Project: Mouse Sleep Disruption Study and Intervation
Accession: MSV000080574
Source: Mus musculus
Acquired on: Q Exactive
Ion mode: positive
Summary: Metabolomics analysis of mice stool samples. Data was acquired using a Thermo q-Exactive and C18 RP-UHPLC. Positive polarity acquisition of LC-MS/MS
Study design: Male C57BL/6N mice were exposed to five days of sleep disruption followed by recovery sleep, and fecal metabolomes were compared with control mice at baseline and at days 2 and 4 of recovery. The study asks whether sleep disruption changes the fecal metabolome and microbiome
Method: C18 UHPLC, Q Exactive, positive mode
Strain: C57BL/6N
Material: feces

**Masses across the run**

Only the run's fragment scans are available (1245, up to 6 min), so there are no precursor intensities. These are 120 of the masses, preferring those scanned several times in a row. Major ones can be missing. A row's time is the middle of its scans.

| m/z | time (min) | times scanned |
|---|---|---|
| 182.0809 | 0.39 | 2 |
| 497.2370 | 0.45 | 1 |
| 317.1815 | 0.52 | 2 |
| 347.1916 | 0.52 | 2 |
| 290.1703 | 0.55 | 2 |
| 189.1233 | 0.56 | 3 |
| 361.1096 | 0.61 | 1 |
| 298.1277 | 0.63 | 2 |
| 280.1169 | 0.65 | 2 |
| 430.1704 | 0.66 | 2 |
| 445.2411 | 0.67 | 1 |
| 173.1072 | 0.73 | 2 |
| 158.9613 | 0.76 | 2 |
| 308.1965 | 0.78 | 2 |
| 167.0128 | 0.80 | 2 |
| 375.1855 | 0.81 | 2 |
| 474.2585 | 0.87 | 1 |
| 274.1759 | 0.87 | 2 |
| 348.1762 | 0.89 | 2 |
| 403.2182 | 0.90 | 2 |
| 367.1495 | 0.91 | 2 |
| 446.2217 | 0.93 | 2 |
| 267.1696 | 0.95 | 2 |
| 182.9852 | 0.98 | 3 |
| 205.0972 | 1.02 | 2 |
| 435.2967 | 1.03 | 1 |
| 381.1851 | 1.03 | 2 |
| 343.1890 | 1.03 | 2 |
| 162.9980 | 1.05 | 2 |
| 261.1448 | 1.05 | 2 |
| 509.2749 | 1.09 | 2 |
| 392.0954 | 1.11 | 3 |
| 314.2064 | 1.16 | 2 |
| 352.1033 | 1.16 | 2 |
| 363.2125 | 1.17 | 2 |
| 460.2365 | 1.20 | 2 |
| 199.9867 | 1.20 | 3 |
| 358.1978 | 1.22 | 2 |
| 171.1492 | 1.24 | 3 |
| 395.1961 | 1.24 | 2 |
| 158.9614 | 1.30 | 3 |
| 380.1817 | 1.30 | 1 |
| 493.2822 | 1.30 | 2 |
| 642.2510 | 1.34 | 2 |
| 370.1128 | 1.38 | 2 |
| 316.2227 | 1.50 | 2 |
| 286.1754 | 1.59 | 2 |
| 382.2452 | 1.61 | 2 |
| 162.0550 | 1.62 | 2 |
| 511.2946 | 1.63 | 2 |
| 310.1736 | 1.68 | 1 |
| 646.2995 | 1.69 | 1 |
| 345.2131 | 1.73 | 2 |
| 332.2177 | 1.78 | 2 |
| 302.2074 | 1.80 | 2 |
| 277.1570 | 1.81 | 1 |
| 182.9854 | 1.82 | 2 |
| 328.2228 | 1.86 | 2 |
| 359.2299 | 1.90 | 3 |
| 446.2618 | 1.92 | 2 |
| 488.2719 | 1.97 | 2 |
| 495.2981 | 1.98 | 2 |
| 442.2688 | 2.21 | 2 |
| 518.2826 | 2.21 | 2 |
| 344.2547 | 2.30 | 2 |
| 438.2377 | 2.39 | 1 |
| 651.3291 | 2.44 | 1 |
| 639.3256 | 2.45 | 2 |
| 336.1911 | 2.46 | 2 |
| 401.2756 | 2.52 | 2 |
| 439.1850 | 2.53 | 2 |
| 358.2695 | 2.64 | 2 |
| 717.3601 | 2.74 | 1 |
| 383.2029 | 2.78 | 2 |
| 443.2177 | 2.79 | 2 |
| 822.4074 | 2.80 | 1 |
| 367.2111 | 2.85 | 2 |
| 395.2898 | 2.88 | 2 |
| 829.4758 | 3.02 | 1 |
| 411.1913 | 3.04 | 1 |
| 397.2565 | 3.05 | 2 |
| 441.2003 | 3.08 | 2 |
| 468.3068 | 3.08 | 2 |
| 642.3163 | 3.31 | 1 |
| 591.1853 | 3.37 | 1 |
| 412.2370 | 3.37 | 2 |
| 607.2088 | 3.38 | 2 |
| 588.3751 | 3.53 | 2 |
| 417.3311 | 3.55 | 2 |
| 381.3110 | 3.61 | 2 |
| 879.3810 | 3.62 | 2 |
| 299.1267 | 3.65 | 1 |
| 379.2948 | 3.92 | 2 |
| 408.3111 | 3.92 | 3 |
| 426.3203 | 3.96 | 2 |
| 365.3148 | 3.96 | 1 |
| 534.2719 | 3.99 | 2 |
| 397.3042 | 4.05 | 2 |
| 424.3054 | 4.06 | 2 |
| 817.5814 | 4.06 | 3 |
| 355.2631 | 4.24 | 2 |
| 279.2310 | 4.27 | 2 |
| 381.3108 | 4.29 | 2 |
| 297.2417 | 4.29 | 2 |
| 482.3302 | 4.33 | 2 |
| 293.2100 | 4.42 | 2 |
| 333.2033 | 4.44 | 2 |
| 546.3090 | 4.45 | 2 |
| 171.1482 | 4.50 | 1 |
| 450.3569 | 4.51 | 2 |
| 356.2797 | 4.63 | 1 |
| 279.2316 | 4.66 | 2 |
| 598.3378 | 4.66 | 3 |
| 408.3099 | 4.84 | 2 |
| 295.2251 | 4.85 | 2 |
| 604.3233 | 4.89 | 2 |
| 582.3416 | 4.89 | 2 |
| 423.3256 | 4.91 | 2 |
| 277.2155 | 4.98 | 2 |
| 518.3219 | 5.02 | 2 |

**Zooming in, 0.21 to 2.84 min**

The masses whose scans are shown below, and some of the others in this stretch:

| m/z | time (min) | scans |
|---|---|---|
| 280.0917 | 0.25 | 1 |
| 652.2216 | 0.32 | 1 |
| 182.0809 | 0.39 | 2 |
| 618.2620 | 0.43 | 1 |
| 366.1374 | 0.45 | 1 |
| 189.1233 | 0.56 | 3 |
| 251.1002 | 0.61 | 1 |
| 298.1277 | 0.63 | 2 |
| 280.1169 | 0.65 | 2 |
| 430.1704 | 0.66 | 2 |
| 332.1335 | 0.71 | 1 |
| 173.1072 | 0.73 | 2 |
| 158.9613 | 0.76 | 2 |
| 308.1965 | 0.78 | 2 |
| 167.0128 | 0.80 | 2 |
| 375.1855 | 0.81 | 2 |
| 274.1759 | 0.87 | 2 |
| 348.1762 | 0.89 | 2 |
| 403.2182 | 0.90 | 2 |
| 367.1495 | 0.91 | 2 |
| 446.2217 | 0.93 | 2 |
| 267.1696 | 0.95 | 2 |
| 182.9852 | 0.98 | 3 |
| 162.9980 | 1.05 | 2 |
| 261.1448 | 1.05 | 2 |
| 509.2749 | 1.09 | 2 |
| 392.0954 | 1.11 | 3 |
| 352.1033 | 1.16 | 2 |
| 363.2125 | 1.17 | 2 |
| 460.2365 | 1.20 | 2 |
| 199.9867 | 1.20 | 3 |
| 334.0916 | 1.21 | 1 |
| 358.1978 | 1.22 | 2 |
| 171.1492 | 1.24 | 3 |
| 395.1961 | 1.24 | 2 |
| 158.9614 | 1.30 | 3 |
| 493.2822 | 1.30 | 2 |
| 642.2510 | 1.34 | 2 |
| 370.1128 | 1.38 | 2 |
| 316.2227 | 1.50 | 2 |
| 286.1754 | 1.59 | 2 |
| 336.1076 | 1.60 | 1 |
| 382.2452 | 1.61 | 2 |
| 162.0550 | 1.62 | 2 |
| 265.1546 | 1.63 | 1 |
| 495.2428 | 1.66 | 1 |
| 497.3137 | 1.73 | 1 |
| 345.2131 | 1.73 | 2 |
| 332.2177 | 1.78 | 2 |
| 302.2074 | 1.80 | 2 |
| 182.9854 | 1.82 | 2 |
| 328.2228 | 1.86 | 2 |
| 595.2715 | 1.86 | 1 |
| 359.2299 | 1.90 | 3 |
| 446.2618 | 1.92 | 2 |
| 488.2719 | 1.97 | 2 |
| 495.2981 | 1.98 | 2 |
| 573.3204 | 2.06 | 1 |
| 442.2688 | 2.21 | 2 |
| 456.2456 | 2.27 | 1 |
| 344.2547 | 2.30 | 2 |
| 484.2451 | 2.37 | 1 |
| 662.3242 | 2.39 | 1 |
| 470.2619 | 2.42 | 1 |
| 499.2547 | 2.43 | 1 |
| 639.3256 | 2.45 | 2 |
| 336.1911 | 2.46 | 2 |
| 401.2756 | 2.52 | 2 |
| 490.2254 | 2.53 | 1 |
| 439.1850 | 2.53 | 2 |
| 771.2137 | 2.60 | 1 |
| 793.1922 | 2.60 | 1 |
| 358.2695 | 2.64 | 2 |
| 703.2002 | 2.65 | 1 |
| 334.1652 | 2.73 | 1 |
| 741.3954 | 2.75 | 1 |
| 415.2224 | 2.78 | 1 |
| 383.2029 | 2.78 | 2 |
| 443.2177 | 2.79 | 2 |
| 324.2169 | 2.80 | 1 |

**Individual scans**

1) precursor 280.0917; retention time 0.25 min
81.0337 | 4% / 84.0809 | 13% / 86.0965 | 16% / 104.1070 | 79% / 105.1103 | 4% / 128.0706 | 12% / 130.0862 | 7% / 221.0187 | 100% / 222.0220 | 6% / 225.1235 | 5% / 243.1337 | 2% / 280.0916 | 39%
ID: Best structure, with high confidence: Glycero-3-phosphocholine, C[N+](C)(C)CCOP(=O)([O-])OCC(O)CO (C8H20NO6P, [M+Na]+). Confidence 0.95. Likely class: Glycerophospholipids.
Peak assignments: 84.0809: C5H10N+ | 86.0965: C5H12N+ (C3H8NaO6P lost) | 104.1070: C5H14NO+ choline | 128.0706: C6H10NO2+ | 130.0862: C6H12NO2+ | 221.0187: C5H11NaO6P+ from *CCOP(=O)([O-])OCC(O)CO | 280.0916: precursor
Ranked candidates for C8H20NO6P [M+Na]+: Glycero-3-phosphocholine, C[N+](C)(C)CCOP(=O)([O-])OCC(O)CO, p=95% | none of these, p=5%

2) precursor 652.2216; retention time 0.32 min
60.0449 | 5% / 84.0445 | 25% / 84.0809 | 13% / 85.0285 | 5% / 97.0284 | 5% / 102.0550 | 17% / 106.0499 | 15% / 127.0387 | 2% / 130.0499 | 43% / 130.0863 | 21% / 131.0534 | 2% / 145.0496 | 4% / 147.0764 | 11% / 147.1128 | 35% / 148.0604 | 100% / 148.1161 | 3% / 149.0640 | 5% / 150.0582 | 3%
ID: By mass alone: 147.1128 C6H15N2O2+, 147.0764 C5H11N2O3+, 130.0499 C5H8NO3+, 106.0499 C3H8NO3+, 102.0550 C4H8NO2+, 84.0809 C5H10N+, 84.0445 C4H6NO+. No confident formula. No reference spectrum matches.

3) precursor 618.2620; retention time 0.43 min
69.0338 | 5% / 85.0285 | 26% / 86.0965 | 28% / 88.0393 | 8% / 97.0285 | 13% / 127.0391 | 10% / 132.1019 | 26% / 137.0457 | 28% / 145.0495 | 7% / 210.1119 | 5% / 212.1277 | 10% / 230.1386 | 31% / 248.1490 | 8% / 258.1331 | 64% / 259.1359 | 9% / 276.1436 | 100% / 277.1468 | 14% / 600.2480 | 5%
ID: Ion C24H44NO17+, likely [M+H]+ of C24H43NO17; structure open. Confidence 0.97.
Peak assignments: 69.0338: C4H5O+ | 85.0285: C4H5O2+ | 86.0965: C5H12N+ | 88.0393: C3H6NO2+ | 97.0285: C5H5O2+ | 127.0391: C6H7O3+ | 132.1019: C6H14NO2+ | 145.0495: C6H9O4+ | 210.1119: C11H16NO3+ | 212.1277: C11H18NO3+ | 230.1386: C11H20NO4+ | 248.1490: C11H22NO5+ | 258.1331: C12H20NO5+ | 276.1436: C12H22NO6+ | 600.2480: C24H42NO16+ (H2O lost)

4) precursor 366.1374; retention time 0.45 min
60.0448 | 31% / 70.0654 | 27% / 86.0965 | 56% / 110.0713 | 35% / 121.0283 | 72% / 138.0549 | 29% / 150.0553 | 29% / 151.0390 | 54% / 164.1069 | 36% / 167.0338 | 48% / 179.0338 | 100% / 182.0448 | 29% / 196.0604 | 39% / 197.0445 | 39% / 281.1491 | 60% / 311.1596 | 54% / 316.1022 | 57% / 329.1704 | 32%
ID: Ion C14H24NO10+, likely [M+H]+ of C14H23NO10; structure open. Confidence 0.95.
Peak assignments: 60.0448: C2H6NO+ | 70.0654: C4H8N+ | 86.0965: C5H12N+ | 121.0283: C7H5O2+ | 138.0549: C7H8NO2+ | 150.0553: C8H8NO2+ | 151.0390: C8H7O3+ | 164.1069: C10H14NO+ | 167.0338: C8H7O4+ | 179.0338: C9H7O4+ | 182.0448: C8H8NO4+ | 196.0604: C9H10NO4+ | 197.0445: C9H9O5+ | 316.1022: C13H18NO8+
Ranked candidates for C14H23NO10 [M+H]+: N-acetyl-9-O-acetyl-2-O-methyl-alpha-neuraminic acid, COC1(C(=O)O)CC(O)C(NC(C)=O)C(C(O)C(O)COC(C)=O)O1, p=21% | COC(CO)C(O)C1OC(O)(C(=O)O)CC(OC(C)=O)C1NC(C)=O, p=5% | COC(COC(C)=O)C(O)C1OC(O)(C(=O)O)CC(O)C1NC(C)=O, p=3% | none of these, p=71%

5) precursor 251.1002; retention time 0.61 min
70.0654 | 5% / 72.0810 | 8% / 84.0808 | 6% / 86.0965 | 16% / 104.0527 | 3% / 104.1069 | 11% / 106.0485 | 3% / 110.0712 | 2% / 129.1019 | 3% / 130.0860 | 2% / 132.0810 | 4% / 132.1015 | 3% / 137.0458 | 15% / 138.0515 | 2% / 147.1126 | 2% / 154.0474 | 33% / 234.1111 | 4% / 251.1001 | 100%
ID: Ion C10H16N2NaO4+, likely [M+Na]+ of C10H16N2O4; structure open. Confidence 0.93. Likely class: Carboxylic acids and derivatives.
Peak assignments: 70.0654: C4H8N+ (C6H8NNaO4 lost) | 72.0810: C4H10N+ (C6H6NNaO4 lost) | 84.0808: C5H10N+ (C5H6NNaO4 lost) | 86.0965: C5H12N+ (C5H4NNaO4 lost) | 104.1069: C5H14NO+ (C5H2NNaO3 lost) | 129.1019: C6H13N2O+ (C4H3NaO3 lost) | 130.0860: C6H12NO2+ (C4H4NNaO2 lost) | 132.0810: C9H10N+ | 132.1015: C6H14NO2+ (C4H2NNaO2 lost) | 147.1126: C6H15N2O2+ (C4HNaO2 lost) | 154.0474: C5H9NNaO3+ (C5H7NO lost) | 251.1001: precursor

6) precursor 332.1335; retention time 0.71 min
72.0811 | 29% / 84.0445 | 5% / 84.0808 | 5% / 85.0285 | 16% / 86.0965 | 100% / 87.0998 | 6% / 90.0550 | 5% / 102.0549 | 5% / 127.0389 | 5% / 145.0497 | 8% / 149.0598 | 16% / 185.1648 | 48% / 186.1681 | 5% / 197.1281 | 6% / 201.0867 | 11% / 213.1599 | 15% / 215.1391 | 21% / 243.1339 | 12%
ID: Composition C14H22NO8+; not identified further. Confidence 0.99.
Peak assignments: 85.0285: C4H5O2+ | 127.0389: C6H7O3+ | 145.0497: C6H9O4+ (C8H13NO4 lost) | 149.0598: C9H9O2+ (C5H13NO6 lost)

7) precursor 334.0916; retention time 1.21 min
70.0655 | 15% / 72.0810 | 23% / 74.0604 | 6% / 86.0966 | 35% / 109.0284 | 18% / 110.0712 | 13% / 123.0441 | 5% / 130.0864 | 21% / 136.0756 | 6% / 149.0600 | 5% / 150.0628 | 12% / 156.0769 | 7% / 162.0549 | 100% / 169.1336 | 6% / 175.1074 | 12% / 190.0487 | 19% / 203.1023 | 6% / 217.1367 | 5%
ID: Composition C16H16NO7+; not identified further. Another ion of the same compound would help confirm this. Confidence 0.92.
Peak assignments: 70.0655: C4H8N+ | 72.0810: C4H10N+ | 74.0604: C3H8NO+ | 109.0284: C6H5O2+ | 123.0441: C7H7O2+ | 136.0756: C8H10NO+ (C8H6O6 lost) | 149.0600: C9H9O2+ (C7H7NO5 lost) | 162.0549: C9H8NO2+ (C7H8O5 lost) | 190.0487: C10H8NO3+ (C6H8O4 lost)

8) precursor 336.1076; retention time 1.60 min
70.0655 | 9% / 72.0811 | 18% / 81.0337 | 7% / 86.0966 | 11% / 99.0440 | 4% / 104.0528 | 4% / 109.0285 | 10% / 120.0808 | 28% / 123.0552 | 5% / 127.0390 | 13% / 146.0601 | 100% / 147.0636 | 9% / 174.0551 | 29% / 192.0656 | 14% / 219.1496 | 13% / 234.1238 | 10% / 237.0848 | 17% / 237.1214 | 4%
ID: Composition C16H18NO7+; not identified further. Confidence 1.00.
Peak assignments: 70.0655: C4H8N+ | 72.0811: C4H10N+ | 81.0337: C5H5O+ | 86.0966: C5H12N+ | 109.0285: C6H5O2+ | 120.0808: C8H10N+ | 127.0390: C6H7O3+ | 146.0601: C9H8NO+ (C7H10O6 lost) | 174.0551: C10H8NO2+ (C6H10O5 lost) | 192.0656: C10H10NO3+ (C6H8O4 lost)
Ranked candidates for C16H19NO8 [M+H-H2O]+: 2-oxindole-3-acetyl-glucose, O=C(CC1C(=O)Nc2ccccc21)OC1OC(CO)C(O)C(O)C1O, p=8% | O=C(CC1C(=O)Nc2ccccc21)OCC1OC(O)C(O)C(O)C1O (in silico), p=5% | none of these, p=87%

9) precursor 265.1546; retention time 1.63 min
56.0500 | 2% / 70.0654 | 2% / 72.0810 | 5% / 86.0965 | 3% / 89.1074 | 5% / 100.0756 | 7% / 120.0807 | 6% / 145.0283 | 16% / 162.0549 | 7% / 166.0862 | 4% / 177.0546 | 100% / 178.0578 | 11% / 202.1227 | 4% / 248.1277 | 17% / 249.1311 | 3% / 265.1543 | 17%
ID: Formula C14H20N2O3, ion [M+H]+. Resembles Feruloylputrescine (COc1cc(C=CC(=O)NCCCCN)ccc1O) but not peak for peak; possibly an isomer. Class: Phenylpropanoids and polyketides > Cinnamic acids and derivatives.
Peak assignments: 72.0810: C4H10N+ (C10H11NO3 lost) | 89.1074: C4H13N2+ (C10H8O3 lost) | 145.0283: C9H5O2+ | 177.0546: C10H9O3+ (C4H12N2 lost) | 248.1277: C14H18NO3+ (NH3 lost) | 265.1543: precursor

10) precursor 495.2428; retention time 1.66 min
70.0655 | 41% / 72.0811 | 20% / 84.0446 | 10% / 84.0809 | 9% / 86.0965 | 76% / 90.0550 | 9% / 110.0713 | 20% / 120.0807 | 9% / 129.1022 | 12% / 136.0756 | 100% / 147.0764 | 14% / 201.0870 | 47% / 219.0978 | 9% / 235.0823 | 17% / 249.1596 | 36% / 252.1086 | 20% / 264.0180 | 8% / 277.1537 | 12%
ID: Ion C23H35N4O8+, likely [M+H]+ of C23H34N4O8; structure open. Confidence 0.98. Likely class: Polypeptides.
Peak assignments: 70.0655: C4H8N+ | 72.0811: C4H10N+ | 84.0446: C4H6NO+ | 84.0809: C5H10N+ | 86.0965: C5H12N+ | 90.0550: C3H8NO2+ | 110.0713: C5H8N3+ | 120.0807: C8H10N+ | 129.1022: C6H13N2O+ | 136.0756: C8H10NO+ | 147.0764: C5H11N2O3+ | 201.0870: C8H13N2O4+ | 219.0978: C8H15N2O5+ | 249.1596: C14H21N2O2+ | 252.1086: C9H18NO7+ | 277.1537: C15H21N2O3+

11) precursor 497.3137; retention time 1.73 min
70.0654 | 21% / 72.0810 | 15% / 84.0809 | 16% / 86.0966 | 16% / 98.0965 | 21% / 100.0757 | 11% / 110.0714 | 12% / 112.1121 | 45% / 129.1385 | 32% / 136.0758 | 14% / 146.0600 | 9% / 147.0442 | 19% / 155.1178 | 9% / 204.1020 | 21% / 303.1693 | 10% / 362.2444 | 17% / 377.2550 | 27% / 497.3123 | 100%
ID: Ion C28H41N4O4+, likely [M+H]+ of C28H40N4O4; structure open. Confidence 0.91.
Peak assignments: 70.0654: C4H8N+ | 72.0810: C4H10N+ | 84.0809: C5H10N+ | 86.0966: C5H12N+ | 98.0965: C6H12N+ | 100.0757: C5H10NO+ | 110.0714: C5H8N3+ | 112.1121: C7H14N+ | 129.1385: C7H17N2+ | 136.0758: C8H10NO+ | 146.0600: C9H8NO+ | 147.0442: C9H7O2+ | 155.1178: C8H15N2O+ | 204.1020: C12H14NO2+ | 303.1693: C17H23N2O3+ (C11H18N2O lost) | 362.2444: C20H32N3O3+ (C8H9NO lost) | 377.2550: C20H33N4O3+ (C8H8O lost) | 497.3123: precursor
Ranked candidates for C28H40N4O4 [M+H]+: O=C1CC(c2ccc(O)cc2)NCCCNCCCCN(C(=O)CCc2ccc(O)cc2)CCCN1 (in silico), p=20% | none of these, p=80%

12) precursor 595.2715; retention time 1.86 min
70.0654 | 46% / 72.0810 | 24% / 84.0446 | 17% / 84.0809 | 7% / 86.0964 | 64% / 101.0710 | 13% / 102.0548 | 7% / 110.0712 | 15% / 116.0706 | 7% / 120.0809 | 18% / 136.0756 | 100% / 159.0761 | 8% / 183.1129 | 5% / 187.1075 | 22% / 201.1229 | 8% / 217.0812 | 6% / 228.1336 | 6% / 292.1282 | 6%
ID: Ion C26H39N6O10+, likely [M+H]+ of C26H38N6O10; structure open. Confidence 0.96.
Peak assignments: 70.0654: C4H8N+ | 72.0810: C4H10N+ | 84.0446: C4H6NO+ | 84.0809: C5H10N+ | 86.0964: C5H12N+ | 101.0710: C4H9N2O+ | 102.0548: C4H8NO2+ | 110.0712: C5H8N3+ | 116.0706: C5H10NO2+ | 120.0809: C8H10N+ | 136.0756: C8H10NO+ | 159.0761: C6H11N2O3+ | 183.1129: C9H15N2O2+ | 187.1075: C8H15N2O3+ | 201.1229: C9H17N2O3+ | 217.0812: C8H13N2O5+ | 228.1336: C10H18N3O3+ | 292.1282: C14H18N3O4+

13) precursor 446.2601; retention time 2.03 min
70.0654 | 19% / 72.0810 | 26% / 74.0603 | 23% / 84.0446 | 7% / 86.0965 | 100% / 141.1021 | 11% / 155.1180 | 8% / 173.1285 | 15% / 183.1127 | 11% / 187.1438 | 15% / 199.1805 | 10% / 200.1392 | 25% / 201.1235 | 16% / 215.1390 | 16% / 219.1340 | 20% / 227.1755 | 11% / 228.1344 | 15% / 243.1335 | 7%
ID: Ion C19H36N5O7+, likely [M+H]+ of C19H35N5O7; structure open. Confidence 0.91.
Peak assignments: 70.0654: C4H8N+ | 72.0810: C4H10N+ | 74.0603: C3H8NO+ | 84.0446: C4H6NO+ | 86.0965: C5H12N+ | 141.1021: C7H13N2O+ | 155.1180: C8H15N2O+ | 173.1285: C8H17N2O2+ | 183.1127: C9H15N2O2+ | 187.1438: C9H19N2O2+ | 199.1805: C11H23N2O+ | 200.1392: C9H18N3O2+ | 201.1235: C9H17N2O3+ | 215.1390: C10H19N2O3+ | 219.1340: C9H19N2O4+ | 227.1755: C12H23N2O2+ | 228.1344: C10H18N3O3+ | 243.1335: C11H19N2O4+

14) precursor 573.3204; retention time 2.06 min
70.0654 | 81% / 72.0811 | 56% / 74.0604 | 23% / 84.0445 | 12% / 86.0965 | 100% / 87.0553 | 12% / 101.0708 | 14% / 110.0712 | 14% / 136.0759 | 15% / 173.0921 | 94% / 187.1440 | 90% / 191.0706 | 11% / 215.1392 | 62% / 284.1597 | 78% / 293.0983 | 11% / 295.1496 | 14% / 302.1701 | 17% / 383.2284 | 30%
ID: Ion C25H45N6O9+, likely [M+H]+ of C25H44N6O9; structure open. Confidence 0.98.
Peak assignments: 70.0654: C4H8N+ | 72.0811: C4H10N+ | 74.0604: C3H8NO+ | 84.0445: C4H6NO+ | 86.0965: C5H12N+ | 87.0553: C3H7N2O+ | 101.0708: C4H9N2O+ | 110.0712: C5H8N3+ | 136.0759: C8H10NO+ | 173.0921: C7H13N2O3+ | 187.1440: C9H19N2O2+ | 191.0706: C11H11O3+ | 215.1392: C10H19N2O3+ | 284.1597: C13H22N3O4+ | 302.1701: C13H24N3O5+

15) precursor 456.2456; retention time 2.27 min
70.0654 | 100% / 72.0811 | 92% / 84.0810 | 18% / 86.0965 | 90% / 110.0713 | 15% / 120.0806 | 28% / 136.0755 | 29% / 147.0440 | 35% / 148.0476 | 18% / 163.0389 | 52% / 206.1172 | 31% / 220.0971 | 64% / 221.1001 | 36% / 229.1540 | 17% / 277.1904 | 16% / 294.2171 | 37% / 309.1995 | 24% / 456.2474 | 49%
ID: Ion C25H34N3O5+, likely [M+H]+ of C25H33N3O5; structure open. Confidence 0.79.
Peak assignments: 70.0654: C4H8N+ | 72.0811: C4H10N+ | 84.0810: C5H10N+ | 86.0965: C5H12N+ | 110.0713: C5H8N3+ | 120.0806: C8H10N+ | 136.0755: C8H10NO+ | 147.0440: C9H7O2+ | 163.0389: C9H7O3+ | 206.1172: C12H16NO2+ | 220.0971: C12H14NO3+ | 229.1540: C11H21N2O3+ | 277.1904: C16H25N2O2+ (C9H9NO3 lost) | 294.2171: C16H28N3O2+ (C9H6O3 lost) | 456.2474: precursor
Ranked candidates for C25H33N3O5 [M+H]+: O=C(C=Cc1ccc(O)c(O)c1)NCCCNCCCCNC(=O)CCc1ccc(O)cc1 (in silico), p=6% | NCCCCN(CCCNC(=O)CCc1ccc(O)cc1)C(=O)C=Cc1ccc(O)c(O)c1 (in silico), p=4% | none of these, p=90%

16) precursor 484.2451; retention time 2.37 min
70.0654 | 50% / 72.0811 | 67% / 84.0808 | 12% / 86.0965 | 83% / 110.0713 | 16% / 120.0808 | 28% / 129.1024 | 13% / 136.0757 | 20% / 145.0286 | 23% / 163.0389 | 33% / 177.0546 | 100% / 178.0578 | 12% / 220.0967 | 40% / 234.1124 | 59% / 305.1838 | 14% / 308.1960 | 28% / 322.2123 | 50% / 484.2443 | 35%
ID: Composition C26H34N3O6+; not identified further. Confidence 1.00.
Peak assignments: 70.0654: C4H8N+ | 72.0811: C4H10N+ | 84.0808: C5H10N+ | 86.0965: C5H12N+ | 110.0713: C5H8N3+ | 120.0808: C8H10N+ | 129.1024: C6H13N2O+ | 136.0757: C8H10NO+ | 145.0286: C9H5O2+ | 163.0389: C9H7O3+ | 177.0546: C10H9O3+ | 220.0967: C12H14NO3+ | 234.1124: C13H16NO3+ | 308.1960: C16H26N3O3+ (C10H8O3 lost) | 322.2123: C17H28N3O3+ (C9H6O3 lost) | 484.2443: precursor

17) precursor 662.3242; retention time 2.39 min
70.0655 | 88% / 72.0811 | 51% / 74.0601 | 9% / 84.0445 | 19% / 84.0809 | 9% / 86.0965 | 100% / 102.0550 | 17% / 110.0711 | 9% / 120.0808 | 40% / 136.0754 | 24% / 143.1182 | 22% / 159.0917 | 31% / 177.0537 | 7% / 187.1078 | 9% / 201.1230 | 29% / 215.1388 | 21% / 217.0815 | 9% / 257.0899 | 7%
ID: By mass alone: 159.0917 C10H11N2+, 143.1182 C7H15N2O+, 120.0808 C8H10N+, 110.0711 C5H8N3+, 102.0550 C4H8NO2+, 86.0965 C5H12N+, 84.0809 C5H10N+, 84.0445 C4H6NO+, 74.0601 C3H8NO+, 72.0811 C4H10N+, 70.0655 C4H8N+. No confident formula. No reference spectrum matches.

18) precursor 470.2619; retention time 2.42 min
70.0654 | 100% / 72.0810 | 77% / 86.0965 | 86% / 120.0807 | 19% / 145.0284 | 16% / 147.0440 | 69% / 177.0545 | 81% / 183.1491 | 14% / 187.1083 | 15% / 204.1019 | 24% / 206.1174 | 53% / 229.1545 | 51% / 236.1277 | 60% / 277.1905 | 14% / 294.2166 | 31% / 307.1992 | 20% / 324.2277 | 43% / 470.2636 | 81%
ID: Ion C26H36N3O5+, likely [M+H]+ of C26H35N3O5; structure open. Confidence 0.78.
Peak assignments: 70.0654: C4H8N+ | 72.0810: C4H10N+ | 86.0965: C5H12N+ | 120.0807: C8H10N+ | 145.0284: C9H5O2+ | 147.0440: C9H7O2+ | 177.0545: C10H9O3+ | 183.1491: C10H19N2O+ | 187.1083: C8H15N2O3+ | 204.1019: C12H14NO2+ | 206.1174: C12H16NO2+ | 229.1545: C11H21N2O3+ | 236.1277: C13H18NO3+ | 277.1905: C16H25N2O2+ (C10H11NO3 lost) | 294.2166: C16H28N3O2+ (C10H8O3 lost) | 324.2277: C17H30N3O3+ (C9H6O2 lost) | 470.2636: precursor
Ranked candidates for C26H35N3O5 [M+H]+: COc1cc(C=CC(=O)N(CCCCNCCCN)C(=O)CCc2ccc(O)cc2)ccc1O (in silico), p=8% | COc1cc(C=CC(=O)N(CCCCN)CCCNC(=O)CCc2ccc(O)cc2)ccc1O (in silico), p=4% | none of these, p=88%

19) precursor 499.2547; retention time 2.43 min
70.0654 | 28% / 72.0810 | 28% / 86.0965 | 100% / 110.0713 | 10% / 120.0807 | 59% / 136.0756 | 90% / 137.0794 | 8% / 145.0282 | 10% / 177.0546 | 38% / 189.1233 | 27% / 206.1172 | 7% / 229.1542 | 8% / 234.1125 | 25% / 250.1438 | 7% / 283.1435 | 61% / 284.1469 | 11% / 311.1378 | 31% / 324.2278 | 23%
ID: Ion C26H35N4O6+, likely [M+H]+ of C26H34N4O6; structure open. Confidence 0.98. Likely class: Polypeptides.
Peak assignments: 70.0654: C4H8N+ | 72.0810: C4H10N+ | 86.0965: C5H12N+ | 110.0713: C5H8N3+ | 120.0807: C8H10N+ | 136.0756: C8H10NO+ | 145.0282: C9H5O2+ | 177.0546: C10H9O3+ | 189.1233: C8H17N2O3+ | 206.1172: C12H16NO2+ | 229.1542: C11H21N2O3+ | 234.1125: C13H16NO3+ | 250.1438: C14H20NO3+ | 283.1435: C17H19N2O2+ | 311.1378: C18H19N2O3+ (C8H16N2O3 lost) | 324.2278: C17H30N3O3+ (C9H5NO3 lost)
Ranked candidates for C26H34N4O6 [M+H]+: CCC(C)C(NC(=O)C(Cc1ccccc1)NC(=O)C(N)Cc1ccc(O)cc1)C(=O)NCC(=O)O (in silico), p=15% | none of these, p=85%

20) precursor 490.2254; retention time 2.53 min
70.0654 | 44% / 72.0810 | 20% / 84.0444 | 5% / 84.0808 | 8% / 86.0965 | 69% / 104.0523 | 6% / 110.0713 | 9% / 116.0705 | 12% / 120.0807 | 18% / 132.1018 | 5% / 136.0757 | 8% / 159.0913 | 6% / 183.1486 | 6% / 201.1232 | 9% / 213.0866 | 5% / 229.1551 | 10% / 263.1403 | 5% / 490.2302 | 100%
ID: Tentative composition C22H36NO11+. A better scan would help confirm this. Confidence 0.79.

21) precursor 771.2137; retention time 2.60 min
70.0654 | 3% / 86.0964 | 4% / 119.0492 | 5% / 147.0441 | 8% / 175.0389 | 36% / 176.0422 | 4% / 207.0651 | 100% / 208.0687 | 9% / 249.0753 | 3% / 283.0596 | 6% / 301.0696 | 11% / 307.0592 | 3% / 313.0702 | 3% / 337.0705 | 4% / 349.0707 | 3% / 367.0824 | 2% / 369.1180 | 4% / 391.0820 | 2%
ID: Composition C37H39O18+; not identified further. Confidence 0.99. Likely class: Flavonoids.
Peak assignments: 119.0492: C8H7O+ | 147.0441: C9H7O2+ | 175.0389: C10H7O3+ | 207.0651: C11H11O4+ | 283.0596: C16H11O5+ | 301.0696: C16H13O6+ | 369.1180: C17H21O9+

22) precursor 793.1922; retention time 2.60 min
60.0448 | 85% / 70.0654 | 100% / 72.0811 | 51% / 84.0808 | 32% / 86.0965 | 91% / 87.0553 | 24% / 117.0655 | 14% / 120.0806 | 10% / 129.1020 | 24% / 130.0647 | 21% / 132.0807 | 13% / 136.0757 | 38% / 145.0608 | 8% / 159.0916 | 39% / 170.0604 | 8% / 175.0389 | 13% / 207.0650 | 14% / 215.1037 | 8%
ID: By mass alone: 159.0916 C10H11N2+, 145.0608 C5H9N2O3+, 132.0807 C9H10N+, 130.0647 C9H8N+, 120.0806 C8H10N+, 117.0655 C4H9N2O2+, 87.0553 C3H7N2O+, 86.0965 C5H12N+, 84.0808 C5H10N+, 72.0811 C4H10N+, 70.0654 C4H8N+, 60.0448 C2H6NO+. No confident formula. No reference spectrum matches.

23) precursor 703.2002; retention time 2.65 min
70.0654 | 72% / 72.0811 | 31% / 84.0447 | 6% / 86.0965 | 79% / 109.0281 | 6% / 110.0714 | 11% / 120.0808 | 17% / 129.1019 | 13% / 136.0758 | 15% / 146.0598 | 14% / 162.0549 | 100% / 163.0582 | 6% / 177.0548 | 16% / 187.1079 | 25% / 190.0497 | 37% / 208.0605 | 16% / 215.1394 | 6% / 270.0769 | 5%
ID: By mass alone: 120.0808 C8H10N+, 86.0965 C5H12N+, 84.0447 C4H6NO+, 72.0811 C4H10N+, 70.0654 C4H8N+. No confident formula. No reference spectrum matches.

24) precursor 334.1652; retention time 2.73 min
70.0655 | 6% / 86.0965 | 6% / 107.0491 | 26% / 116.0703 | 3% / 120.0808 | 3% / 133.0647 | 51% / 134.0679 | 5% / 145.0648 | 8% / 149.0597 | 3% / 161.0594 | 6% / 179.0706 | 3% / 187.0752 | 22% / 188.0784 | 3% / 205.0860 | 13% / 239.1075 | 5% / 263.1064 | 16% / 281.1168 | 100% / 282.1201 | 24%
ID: Ion C18H24NO5+, likely [M+NH4]+ of C18H20O5; structure open. Confidence 0.96.
Peak assignments: 107.0491: C7H7O+ | 133.0647: C9H9O+ | 145.0648: C10H9O+ (C8H15NO4 lost) | 161.0594: C10H9O2+ (C8H15NO3 lost) | 187.0752: C12H11O2+ (C6H13NO3 lost) | 205.0860: C12H13O3+ (C6H11NO2 lost) | 239.1075: C16H15O2+ | 263.1064: C18H15O2+ | 281.1168: C18H17O3+ (2 H2O + NH3 lost)

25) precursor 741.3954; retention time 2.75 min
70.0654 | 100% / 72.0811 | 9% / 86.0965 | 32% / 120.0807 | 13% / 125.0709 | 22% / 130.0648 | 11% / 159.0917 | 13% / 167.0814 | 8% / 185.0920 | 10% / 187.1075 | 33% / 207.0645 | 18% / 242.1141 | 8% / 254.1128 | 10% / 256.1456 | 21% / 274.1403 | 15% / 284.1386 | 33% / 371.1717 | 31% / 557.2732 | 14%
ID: Ion C36H53N8O9+, likely [M+H]+ of C36H52N8O9; structure open. Confidence 0.98. Likely class: Polypeptides.
Peak assignments: 70.0654: C4H8N+ | 72.0811: C4H10N+ | 86.0965: C5H12N+ | 120.0807: C8H10N+ | 125.0709: C6H9N2O+ | 130.0648: C9H8N+ | 159.0917: C10H11N2+ | 167.0814: C8H11N2O2+ | 185.0920: C8H13N2O3+ | 187.1075: C8H15N2O3+ | 207.0645: C11H11O4+ | 254.1128: C11H16N3O4+ | 284.1386: C16H18N3O2+

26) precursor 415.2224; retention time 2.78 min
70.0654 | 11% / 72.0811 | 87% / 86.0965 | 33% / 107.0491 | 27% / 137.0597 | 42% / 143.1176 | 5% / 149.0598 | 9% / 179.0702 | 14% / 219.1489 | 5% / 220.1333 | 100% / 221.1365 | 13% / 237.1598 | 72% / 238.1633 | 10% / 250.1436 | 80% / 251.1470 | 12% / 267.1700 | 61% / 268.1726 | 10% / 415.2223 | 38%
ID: Ion C23H31N2O5+, likely [M+H]+ of C23H30N2O5; structure open. Confidence 1.00. Likely class: Phenols.
Peak assignments: 70.0654: C4H8N+ | 72.0811: C4H10N+ | 86.0965: C5H12N+ | 107.0491: C7H7O+ | 137.0597: C8H9O2+ | 143.1176: C7H15N2O+ | 149.0598: C9H9O2+ | 179.0702: C10H11O3+ | 219.1489: C13H19N2O+ (C10H12O4 lost) | 220.1333: C13H18NO2+ (C10H13NO3 lost) | 237.1598: C13H21N2O2+ (C10H10O3 lost) | 250.1436: C14H20NO3+ (C9H11NO2 lost) | 267.1700: C14H23N2O3+ (C9H8O2 lost) | 415.2223: precursor
Ranked candidates for C23H30N2O5 [M+H]+: COc1cc(CCC(=O)NCCCCNC(=O)CCc2ccc(O)cc2)ccc1O (in silico), p=21% | none of these, p=79%

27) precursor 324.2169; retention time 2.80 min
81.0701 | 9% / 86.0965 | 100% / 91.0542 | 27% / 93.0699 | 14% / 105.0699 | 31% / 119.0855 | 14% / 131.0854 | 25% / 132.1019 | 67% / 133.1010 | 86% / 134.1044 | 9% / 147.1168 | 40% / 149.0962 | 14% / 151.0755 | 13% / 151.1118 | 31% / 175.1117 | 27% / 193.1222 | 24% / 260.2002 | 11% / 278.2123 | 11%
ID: [M+H]+ of C18H29NO4: JA-L-Ile, CCC=CCC1C(=O)CCC1CC(=O)NC(C(=O)O)C(C)CC, or an isomer much like it. Confidence 0.92. Likely class: Carboxylic acids and derivatives.
Peak assignments: 81.0701: C6H9+ | 86.0965: C5H12N+ | 91.0542: C7H7+ | 93.0699: C7H9+ | 105.0699: C8H9+ | 119.0855: C9H11+ | 131.0854: C10H11+ (C8H19NO4 lost) | 132.1019: C6H14NO2+ (C12H16O2 lost) | 133.1010: C10H13+ (C8H17NO4 lost) | 147.1168: C11H15+ (C7H15NO4 lost) | 149.0962: C10H13O+ (C8H17NO3 lost) | 151.0755: C9H11O2+ (C9H19NO2 lost) | 151.1118: C10H15O+ (C8H15NO3 lost) | 175.1117: C12H15O+ (C6H15NO3 lost) | 193.1222: C12H17O2+ (C6H13NO2 lost) | 260.2002: C17H26NO+ (CH2O2 + H2O lost) | 278.2123: C17H28NO2+ (CH2O2 lost)

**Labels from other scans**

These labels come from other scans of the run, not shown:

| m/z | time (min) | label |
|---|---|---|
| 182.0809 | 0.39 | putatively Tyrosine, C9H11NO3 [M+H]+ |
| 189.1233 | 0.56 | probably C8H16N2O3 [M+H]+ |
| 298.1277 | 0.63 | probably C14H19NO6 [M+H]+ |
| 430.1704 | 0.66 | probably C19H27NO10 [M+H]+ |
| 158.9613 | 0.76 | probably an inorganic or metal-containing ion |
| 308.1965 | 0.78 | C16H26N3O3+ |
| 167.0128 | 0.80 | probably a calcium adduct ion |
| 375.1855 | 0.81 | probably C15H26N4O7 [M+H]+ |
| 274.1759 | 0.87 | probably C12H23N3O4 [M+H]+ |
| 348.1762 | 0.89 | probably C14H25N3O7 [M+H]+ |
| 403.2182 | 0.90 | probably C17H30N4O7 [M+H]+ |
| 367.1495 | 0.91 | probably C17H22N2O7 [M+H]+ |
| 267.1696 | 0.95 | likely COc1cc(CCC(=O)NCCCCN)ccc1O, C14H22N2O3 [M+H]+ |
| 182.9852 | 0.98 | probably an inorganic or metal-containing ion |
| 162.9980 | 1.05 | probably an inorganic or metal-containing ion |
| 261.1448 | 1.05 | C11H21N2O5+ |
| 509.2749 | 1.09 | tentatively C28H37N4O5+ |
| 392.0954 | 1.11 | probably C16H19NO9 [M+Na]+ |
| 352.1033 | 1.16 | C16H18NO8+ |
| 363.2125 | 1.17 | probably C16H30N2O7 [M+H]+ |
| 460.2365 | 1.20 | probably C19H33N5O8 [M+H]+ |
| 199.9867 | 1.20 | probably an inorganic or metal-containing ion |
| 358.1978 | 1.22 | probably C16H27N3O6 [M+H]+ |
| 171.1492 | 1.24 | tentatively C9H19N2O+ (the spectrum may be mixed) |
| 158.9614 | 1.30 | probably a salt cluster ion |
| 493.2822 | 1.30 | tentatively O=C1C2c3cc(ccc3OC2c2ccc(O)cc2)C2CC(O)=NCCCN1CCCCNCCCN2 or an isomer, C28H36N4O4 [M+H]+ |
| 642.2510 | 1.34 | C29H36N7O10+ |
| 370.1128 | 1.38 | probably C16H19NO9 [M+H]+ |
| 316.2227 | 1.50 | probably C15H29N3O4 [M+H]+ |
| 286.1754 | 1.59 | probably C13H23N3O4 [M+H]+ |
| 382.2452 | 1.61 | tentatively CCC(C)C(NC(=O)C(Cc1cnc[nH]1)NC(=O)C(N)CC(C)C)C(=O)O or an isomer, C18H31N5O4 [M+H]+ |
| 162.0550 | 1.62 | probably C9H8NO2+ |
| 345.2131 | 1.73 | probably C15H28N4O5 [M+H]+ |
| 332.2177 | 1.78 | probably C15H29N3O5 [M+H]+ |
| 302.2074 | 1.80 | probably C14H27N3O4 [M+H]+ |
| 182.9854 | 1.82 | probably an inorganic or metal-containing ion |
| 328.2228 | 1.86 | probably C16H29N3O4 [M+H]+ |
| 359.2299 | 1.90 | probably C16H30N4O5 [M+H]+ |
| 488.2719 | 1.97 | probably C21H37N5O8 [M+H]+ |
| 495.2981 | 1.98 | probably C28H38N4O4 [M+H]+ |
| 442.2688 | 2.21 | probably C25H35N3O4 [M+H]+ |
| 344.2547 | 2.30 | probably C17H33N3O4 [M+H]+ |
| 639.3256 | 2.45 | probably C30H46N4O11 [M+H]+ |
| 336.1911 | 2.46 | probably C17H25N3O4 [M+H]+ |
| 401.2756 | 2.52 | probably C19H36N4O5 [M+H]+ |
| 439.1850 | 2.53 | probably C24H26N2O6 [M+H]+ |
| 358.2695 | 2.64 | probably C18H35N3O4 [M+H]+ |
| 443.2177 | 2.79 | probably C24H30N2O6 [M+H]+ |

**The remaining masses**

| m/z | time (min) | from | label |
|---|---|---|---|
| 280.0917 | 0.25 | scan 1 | Glycero-3-phosphocholine, C8H20NO6P [M+Na]+ |
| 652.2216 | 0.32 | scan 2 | unassigned |
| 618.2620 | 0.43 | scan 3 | probably C24H43NO17 [M+H]+ |
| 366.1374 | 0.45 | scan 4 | probably C14H23NO10 [M+H]+ |
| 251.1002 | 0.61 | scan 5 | probably C10H16N2O4 [M+Na]+ |
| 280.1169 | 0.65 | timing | probably [M+H-H2O]+ of the molecule that gives 298.1277 (C14H19NO6) |
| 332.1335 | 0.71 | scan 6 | C14H22NO8+ |
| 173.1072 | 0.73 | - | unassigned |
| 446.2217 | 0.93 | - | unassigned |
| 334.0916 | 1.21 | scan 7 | probably C16H16NO7+ |
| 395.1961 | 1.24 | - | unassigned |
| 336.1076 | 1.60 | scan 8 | C16H18NO7+ |
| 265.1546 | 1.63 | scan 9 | tentatively Feruloylputrescine or an isomer, C14H20N2O3 [M+H]+ |
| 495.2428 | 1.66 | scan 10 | probably C23H34N4O8 [M+H]+ |
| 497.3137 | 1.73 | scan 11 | probably C28H40N4O4 [M+H]+ |
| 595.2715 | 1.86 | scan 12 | probably C26H38N6O10 [M+H]+ |
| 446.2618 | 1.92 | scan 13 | probably C19H35N5O7 [M+H]+ |
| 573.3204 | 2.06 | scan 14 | probably C25H44N6O9 [M+H]+ |
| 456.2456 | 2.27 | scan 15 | probably C25H33N3O5 [M+H]+ |
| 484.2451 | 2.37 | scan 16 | C26H34N3O6+ |
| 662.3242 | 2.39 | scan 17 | unassigned |
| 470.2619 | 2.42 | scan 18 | probably C26H35N3O5 [M+H]+ |
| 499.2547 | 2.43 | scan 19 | probably C26H34N4O6 [M+H]+ |
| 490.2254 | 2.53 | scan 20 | tentatively C22H36NO11+ |
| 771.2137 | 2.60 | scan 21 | C37H39O18+ |
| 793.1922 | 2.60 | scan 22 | unassigned |
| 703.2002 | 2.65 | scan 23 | unassigned |
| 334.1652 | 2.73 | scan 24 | probably C18H20O5 [M+NH4]+ |
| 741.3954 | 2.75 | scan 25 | probably C36H52N8O9 [M+H]+ |
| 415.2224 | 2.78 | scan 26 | probably C23H30N2O5 [M+H]+ |
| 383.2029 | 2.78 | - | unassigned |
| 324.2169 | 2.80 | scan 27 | JA-L-Ile or an isomer, C18H29NO4 [M+H]+ |

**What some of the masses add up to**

- At 0.63 min, 2 masses probably come from one molecule, C14H19NO6: 298.1277 [M+H]+ and 280.1169 [M+H-H2O]+.